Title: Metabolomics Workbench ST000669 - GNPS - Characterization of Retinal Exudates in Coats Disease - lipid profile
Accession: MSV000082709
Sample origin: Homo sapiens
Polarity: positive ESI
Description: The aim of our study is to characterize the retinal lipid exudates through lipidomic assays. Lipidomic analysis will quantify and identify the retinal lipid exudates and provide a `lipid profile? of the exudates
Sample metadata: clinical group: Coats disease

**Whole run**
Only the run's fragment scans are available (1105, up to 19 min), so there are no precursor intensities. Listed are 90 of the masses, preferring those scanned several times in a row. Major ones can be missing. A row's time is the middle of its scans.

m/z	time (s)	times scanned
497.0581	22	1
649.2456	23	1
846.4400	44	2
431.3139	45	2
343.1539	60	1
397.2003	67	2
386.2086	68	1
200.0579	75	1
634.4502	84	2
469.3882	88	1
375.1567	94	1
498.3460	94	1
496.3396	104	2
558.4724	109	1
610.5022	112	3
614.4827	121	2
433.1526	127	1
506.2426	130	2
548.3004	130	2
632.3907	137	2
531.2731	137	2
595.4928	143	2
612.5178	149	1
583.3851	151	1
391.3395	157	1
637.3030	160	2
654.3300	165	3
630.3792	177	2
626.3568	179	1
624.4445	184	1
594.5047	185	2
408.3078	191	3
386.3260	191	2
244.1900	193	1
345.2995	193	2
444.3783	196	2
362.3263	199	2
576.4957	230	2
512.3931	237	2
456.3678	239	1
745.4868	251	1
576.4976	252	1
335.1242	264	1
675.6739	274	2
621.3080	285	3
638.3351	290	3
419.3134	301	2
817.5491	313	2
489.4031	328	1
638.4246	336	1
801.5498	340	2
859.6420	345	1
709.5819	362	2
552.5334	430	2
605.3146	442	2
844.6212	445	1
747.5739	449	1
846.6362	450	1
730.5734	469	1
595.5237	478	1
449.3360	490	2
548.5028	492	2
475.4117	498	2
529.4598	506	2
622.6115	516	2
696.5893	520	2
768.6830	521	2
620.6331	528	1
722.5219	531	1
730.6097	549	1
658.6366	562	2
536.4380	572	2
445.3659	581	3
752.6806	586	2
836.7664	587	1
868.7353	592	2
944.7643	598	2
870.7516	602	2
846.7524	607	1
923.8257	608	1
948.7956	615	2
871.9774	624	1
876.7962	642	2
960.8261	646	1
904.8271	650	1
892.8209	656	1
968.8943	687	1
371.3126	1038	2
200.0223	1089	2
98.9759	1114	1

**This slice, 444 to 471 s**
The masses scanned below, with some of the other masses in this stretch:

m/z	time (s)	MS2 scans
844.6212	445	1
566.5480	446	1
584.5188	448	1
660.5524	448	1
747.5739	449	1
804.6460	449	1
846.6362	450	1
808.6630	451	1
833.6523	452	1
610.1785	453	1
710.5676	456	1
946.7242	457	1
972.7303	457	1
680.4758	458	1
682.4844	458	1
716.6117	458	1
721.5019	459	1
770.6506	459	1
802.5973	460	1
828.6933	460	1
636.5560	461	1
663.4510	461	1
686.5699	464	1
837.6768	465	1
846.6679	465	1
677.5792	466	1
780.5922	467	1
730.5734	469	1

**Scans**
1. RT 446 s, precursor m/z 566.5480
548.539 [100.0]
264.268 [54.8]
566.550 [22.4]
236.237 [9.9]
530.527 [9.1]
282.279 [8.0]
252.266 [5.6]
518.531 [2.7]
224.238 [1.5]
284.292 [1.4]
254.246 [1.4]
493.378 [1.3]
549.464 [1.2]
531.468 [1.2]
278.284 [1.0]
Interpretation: Level 3: Cer 18:1;O2/18:0 | C36H71NO3 | [M+H]+.
Peaks: m/z 566.550 C36H72NO3+ precursor | m/z 548.539 C36H70NO2+ | m/z 530.527 C36H68NO+ | m/z 282.279 C18H36NO+ | m/z 264.268 C18H34N+ | m/z 252.266 C17H34N+ | m/z 236.237 C16H30N+

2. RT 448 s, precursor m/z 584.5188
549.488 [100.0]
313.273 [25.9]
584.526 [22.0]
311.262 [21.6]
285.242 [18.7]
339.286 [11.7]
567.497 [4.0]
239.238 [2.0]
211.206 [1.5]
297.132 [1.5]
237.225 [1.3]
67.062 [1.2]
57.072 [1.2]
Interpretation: The ion is C35H70NO5+. Class: Glycerolipids.
Peaks: m/z 584.526 C35H70NO5+ precursor | m/z 567.497 C35H67O5+ | m/z 549.488 C35H65O4+ | m/z 313.273 C19H37O3+ | m/z 285.242 C17H33O3+

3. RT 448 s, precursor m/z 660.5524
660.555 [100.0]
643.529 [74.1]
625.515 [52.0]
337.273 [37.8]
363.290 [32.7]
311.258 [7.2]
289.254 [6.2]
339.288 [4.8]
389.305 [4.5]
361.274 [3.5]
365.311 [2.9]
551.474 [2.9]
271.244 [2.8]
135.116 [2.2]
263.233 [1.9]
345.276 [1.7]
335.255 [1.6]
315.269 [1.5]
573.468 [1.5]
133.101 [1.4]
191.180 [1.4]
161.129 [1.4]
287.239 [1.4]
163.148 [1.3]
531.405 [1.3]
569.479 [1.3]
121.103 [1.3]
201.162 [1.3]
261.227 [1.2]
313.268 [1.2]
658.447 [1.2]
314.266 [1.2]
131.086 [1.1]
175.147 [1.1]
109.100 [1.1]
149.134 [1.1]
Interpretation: [M+NH4]+ of DG 18:2_20:3, C41H70O5 (rule-based lipid annotation).
Peaks: m/z 660.555 C41H74NO5+ precursor | m/z 643.529 C41H71O5+ | m/z 625.515 C41H69O4+ | m/z 389.305 C25H41O3+ | m/z 363.290 C23H39O3+ | m/z 361.274 C23H37O3+ | m/z 339.288 C21H39O3+ | m/z 337.273 C21H37O3+ | m/z 311.258 C19H35O3+ | m/z 289.254 C20H33O+

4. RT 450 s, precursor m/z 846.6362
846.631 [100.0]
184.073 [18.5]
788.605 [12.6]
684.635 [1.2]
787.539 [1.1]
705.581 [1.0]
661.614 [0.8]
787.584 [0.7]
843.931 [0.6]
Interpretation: Level 3: PC O-42:7 | C50H88NO7P | [M+H]+.
Peaks: m/z 846.631 C50H89NO7P+ precursor | m/z 661.614 C43H81O4+ | m/z 184.073 C5H15NO4P+

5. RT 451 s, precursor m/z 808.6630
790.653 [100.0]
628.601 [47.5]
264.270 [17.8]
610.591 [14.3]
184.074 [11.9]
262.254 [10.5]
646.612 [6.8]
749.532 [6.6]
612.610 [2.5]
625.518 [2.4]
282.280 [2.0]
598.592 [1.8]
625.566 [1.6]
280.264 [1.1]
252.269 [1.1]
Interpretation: C48H90NO8+; most likely C48H89NO8 as [M+H]+. No structure assigned. Class: Sphingolipids.
Peaks: m/z 790.653 C48H88NO7+ | m/z 646.612 C42H80NO3+ | m/z 628.601 C42H78NO2+ | m/z 610.591 C42H76NO+ | m/z 264.270 C18H34N+ | m/z 262.254 C18H32N+

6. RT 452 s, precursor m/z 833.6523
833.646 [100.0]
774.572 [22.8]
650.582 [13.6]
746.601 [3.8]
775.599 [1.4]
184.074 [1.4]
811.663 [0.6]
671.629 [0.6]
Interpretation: Lipid SM 42:3;O2 (C47H91N2O6P, [M+Na]+); chains and positions are not fixed.
Peaks: m/z 833.646 C47H91N2NaO6P+ precursor | m/z 775.599 C45H85NaO6P+ | m/z 774.572 C44H82NNaO6P+

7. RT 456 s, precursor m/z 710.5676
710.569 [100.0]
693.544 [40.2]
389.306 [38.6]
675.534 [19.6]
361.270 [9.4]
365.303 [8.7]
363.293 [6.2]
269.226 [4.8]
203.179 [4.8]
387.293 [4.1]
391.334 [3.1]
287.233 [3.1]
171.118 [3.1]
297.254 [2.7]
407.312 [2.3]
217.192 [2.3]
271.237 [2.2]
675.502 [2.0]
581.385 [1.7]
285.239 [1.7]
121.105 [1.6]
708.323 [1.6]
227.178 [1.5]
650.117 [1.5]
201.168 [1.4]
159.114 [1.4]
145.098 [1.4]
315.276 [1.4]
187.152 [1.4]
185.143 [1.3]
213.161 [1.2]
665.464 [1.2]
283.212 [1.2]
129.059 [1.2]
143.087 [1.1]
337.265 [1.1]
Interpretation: [M+NH4]+ of DG 42:8, C45H72O5 (rule-based lipid annotation).
Peaks: m/z 710.569 C45H76NO5+ precursor | m/z 693.544 C45H73O5+ | m/z 675.534 C45H71O4+ | m/z 391.334 C29H43+ | m/z 389.306 C25H41O3+ | m/z 365.303 C23H41O3+ | m/z 269.226 C20H29+ | m/z 203.179 C15H23+ | m/z 171.118 C13H15+

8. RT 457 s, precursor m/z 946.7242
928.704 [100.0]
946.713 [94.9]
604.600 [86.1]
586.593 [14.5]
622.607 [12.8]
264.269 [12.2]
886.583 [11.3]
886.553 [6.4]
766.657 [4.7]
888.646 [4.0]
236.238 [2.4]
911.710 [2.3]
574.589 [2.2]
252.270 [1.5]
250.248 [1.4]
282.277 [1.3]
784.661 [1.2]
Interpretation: C52H100NO13+; most likely C52H99NO13 as [M+H]+. No structure assigned.
Peaks: m/z 946.713 C52H100NO13+ precursor | m/z 928.704 C52H98NO12+ | m/z 888.646 C48H90NO13+ | m/z 766.657 C46H88NO7+ | m/z 604.600 C40H78NO2+ | m/z 586.593 C40H76NO+ | m/z 264.269 C18H34N+

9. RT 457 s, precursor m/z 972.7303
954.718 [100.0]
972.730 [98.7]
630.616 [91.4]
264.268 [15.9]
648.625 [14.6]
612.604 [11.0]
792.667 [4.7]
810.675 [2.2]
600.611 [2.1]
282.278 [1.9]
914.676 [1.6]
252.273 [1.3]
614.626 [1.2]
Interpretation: A weak lead: Hex2Cer 42:2;O2, C54H101NO13, [M+H]+.
Peaks: m/z 972.730 C54H102NO13+ precursor | m/z 954.718 C54H100NO12+ | m/z 792.667 C48H90NO7+ | m/z 648.625 C42H82NO3+ | m/z 630.616 C42H80NO2+ | m/z 612.604 C42H78NO+ | m/z 264.268 C18H34N+

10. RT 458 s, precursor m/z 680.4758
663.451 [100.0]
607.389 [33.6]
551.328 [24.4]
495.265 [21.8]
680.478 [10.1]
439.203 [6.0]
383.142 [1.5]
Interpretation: [M+NH4]+ of C42H63O4P; best candidate, uncertain: Tris(2,4-di-tert-butylphenyl)phosphate, CC(C)(C)c1ccc(OP(=O)(Oc2ccc(C(C)(C)C)cc2C(C)(C)C)Oc2ccc(C(C)(C)C)cc2C(C)(C)C)c(C(C)(C)C)c1.
Candidates for C42H63O4P [M+NH4]+, with the chance of each: Tris(2,4-di-tert-butylphenyl)phosphate, CC(C)(C)c1ccc(OP(=O)(Oc2ccc(C(C)(C)C)cc2C(C)(C)C)Oc2ccc(C(C)(C)C)cc2C(C)(C)C)c(C(C)(C)C)c1 0.61 | tris(3,5-ditert-butylphenyl) phosphate, CC(C)(C)c1cc(OP(=O)(Oc2cc(C(C)(C)C)cc(C(C)(C)C)c2)Oc2cc(C(C)(C)C)cc(C(C)(C)C)c2)cc(C(C)(C)C)c1 0.04 | other 0.35
Peaks: m/z 680.478 C42H67NO4P+ precursor | m/z 663.451 C42H64O4P+ | m/z 607.389 C38H56O4P+ | m/z 551.328 C34H48O4P+ | m/z 495.265 C30H40O4P+ | m/z 439.203 C26H32O4P+

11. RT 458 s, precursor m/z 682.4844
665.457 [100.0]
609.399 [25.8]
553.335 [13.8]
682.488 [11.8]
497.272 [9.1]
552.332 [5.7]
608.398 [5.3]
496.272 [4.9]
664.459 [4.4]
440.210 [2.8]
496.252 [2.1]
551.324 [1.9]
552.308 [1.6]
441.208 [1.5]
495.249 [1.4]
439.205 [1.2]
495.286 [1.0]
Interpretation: Ion formula probably C42H67NO4P+. The selected precursor is its M+2 isotope peak.

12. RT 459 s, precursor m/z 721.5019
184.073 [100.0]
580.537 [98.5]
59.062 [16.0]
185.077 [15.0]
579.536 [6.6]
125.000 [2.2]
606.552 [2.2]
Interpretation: Ion formula probably C44H70N2O4P+. Another ion of the same compound would help confirm this.

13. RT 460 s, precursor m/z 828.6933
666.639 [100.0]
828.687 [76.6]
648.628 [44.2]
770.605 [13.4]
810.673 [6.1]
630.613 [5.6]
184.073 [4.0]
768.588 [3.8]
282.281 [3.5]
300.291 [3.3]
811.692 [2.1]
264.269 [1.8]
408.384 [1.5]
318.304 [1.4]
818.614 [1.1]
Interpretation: C48H94NO9+; most likely C48H93NO9 as [M+H]+. No structure assigned. Class: Sphingolipids.
Peaks: m/z 828.687 C48H94NO9+ precursor | m/z 666.639 C42H84NO4+ | m/z 648.628 C42H82NO3+

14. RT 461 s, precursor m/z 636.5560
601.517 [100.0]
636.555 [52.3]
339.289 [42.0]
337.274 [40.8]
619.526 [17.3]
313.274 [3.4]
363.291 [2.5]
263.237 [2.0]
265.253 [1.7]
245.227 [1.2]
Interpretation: Level 3: DG 18:1_18:2 | C39H70O5 | [M+NH4]+.
Peaks: m/z 636.555 C39H74NO5+ precursor | m/z 619.526 C39H71O5+ | m/z 601.517 C39H69O4+ | m/z 339.289 C21H39O3+ | m/z 337.274 C21H37O3+

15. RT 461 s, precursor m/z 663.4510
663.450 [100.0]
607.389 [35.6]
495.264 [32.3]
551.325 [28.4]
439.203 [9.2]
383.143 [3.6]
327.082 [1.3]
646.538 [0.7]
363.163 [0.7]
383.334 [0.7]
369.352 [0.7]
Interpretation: Elutes with scan 10, and together they fit one molecule, C42H63O4P, as [M+NH4]+ there and [M+H]+ here. Putatively Tris(2,4-di-tert-butylphenyl)phosphate (C42H63O4P, [M+H]+): CC(C)(C)c1ccc(OP(=O)(Oc2ccc(C(C)(C)C)cc2C(C)(C)C)Oc2ccc(C(C)(C)C)cc2C(C)(C)C)c(C(C)(C)C)c1. Belongs to Organic acids and derivatives > Organic phosphoric acids and derivatives.
Peaks: m/z 663.450 C42H64O4P+ precursor | m/z 607.389 C38H56O4P+ | m/z 551.325 C34H48O4P+ | m/z 495.264 C30H40O4P+ | m/z 439.203 C26H32O4P+ | m/z 383.143 C22H24O4P+

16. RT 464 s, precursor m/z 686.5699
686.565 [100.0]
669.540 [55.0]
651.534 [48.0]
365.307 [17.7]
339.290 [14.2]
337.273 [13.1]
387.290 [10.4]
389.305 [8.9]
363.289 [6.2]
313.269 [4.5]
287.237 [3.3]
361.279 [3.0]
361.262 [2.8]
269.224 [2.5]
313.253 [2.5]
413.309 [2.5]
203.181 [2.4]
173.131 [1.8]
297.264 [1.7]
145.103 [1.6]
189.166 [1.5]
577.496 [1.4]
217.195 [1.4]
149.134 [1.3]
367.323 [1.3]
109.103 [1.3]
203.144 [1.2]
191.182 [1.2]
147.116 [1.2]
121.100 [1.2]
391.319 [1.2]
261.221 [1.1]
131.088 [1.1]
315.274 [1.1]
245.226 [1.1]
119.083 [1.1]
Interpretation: Fragments are those of a diacylglycerol. Mass fits DG 40:6, C43H72O5, as [M+NH4]+.
Peaks: m/z 686.565 C43H76NO5+ precursor | m/z 669.540 C43H73O5+ | m/z 651.534 C43H71O4+ | m/z 413.309 C27H41O3+ | m/z 389.305 C25H41O3+ | m/z 387.290 C25H39O3+ | m/z 365.307 C23H41O3+ | m/z 363.289 C23H39O3+ | m/z 339.290 C21H39O3+ | m/z 337.273 C21H37O3+ | m/z 313.253 C22H33O+ | m/z 287.237 C20H31O+ | m/z 203.181 C15H23+

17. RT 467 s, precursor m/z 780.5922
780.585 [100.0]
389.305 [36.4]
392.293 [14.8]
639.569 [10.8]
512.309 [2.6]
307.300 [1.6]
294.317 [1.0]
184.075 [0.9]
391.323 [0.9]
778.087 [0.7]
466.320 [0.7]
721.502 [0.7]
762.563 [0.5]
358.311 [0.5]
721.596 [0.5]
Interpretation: A weak lead: PE O-40:5, C45H82NO7P, [M+H]+.
Peaks: m/z 780.585 C45H83NO7P+ precursor | m/z 639.569 C43H75O3+ | m/z 389.305 C25H41O3+ | m/z 307.300 C21H39O+

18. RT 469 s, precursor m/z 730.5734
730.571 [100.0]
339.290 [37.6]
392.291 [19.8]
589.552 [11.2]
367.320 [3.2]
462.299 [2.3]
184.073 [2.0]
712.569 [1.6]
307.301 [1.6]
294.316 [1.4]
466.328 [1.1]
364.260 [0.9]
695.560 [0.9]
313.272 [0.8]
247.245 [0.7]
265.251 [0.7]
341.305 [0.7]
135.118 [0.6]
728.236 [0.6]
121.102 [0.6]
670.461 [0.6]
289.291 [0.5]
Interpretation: The ion is C41H81NO7P+. Class: Glycerophospholipids.
Peaks: m/z 730.571 C41H81NO7P+ precursor | m/z 712.569 C41H79NO6P+ | m/z 589.552 C39H73O3+ | m/z 462.299 C23H45NO6P+ | m/z 392.291 C20H43NO4P+ | m/z 367.320 C23H43O3+ | m/z 339.290 C21H39O3+ | m/z 307.301 C21H39O+ | m/z 184.073 C5H15NO4P+

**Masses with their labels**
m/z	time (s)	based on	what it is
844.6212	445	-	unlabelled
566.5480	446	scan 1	Cer 18:1;O2/18:0, C36H71NO3 [M+H]+
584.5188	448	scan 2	C35H70NO5+
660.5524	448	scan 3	DG 18:2_20:3, C41H70O5 [M+NH4]+
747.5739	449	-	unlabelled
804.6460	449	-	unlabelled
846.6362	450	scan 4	PC O-42:7, C50H88NO7P [M+H]+
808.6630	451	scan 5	probably C48H89NO8 [M+H]+
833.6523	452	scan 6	SM 42:3;O2, C47H91N2O6P [M+Na]+
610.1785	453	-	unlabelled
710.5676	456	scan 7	DG 42:8, C45H72O5 [M+NH4]+
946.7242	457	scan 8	probably C52H99NO13 [M+H]+
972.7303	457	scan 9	tentatively Hex2Cer 42:2;O2, C54H101NO13 [M+H]+
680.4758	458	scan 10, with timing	probably [M+NH4]+ of the molecule that gives 663.4510 (putatively Tris(2,4-di-tert-butylphenyl)phosphate), usually a lab contaminant
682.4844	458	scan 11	perhaps an isotope peak of C42H67NO4P+
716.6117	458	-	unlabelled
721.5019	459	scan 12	tentatively C44H70N2O4P+
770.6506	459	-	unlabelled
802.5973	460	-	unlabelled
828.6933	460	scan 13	probably C48H93NO9 [M+H]+
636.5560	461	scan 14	DG 18:1_18:2, C39H70O5 [M+NH4]+
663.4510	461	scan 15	putatively Tris(2,4-di-tert-butylphenyl)phosphate, C42H63O4P [M+H]+, usually a lab contaminant
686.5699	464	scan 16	DG 40:6, C43H72O5 [M+NH4]+
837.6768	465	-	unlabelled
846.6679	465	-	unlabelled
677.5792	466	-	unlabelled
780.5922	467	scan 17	tentatively PE O-40:5, C45H82NO7P [M+H]+
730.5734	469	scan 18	C41H81NO7P+

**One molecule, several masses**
- At 461 s, 2 masses probably come from one molecule, putatively Tris(2,4-di-tert-butylphenyl)phosphate (C42H63O4P), usually a lab contaminant: 663.4510 [M+H]+ and 680.4758 [M+NH4]+.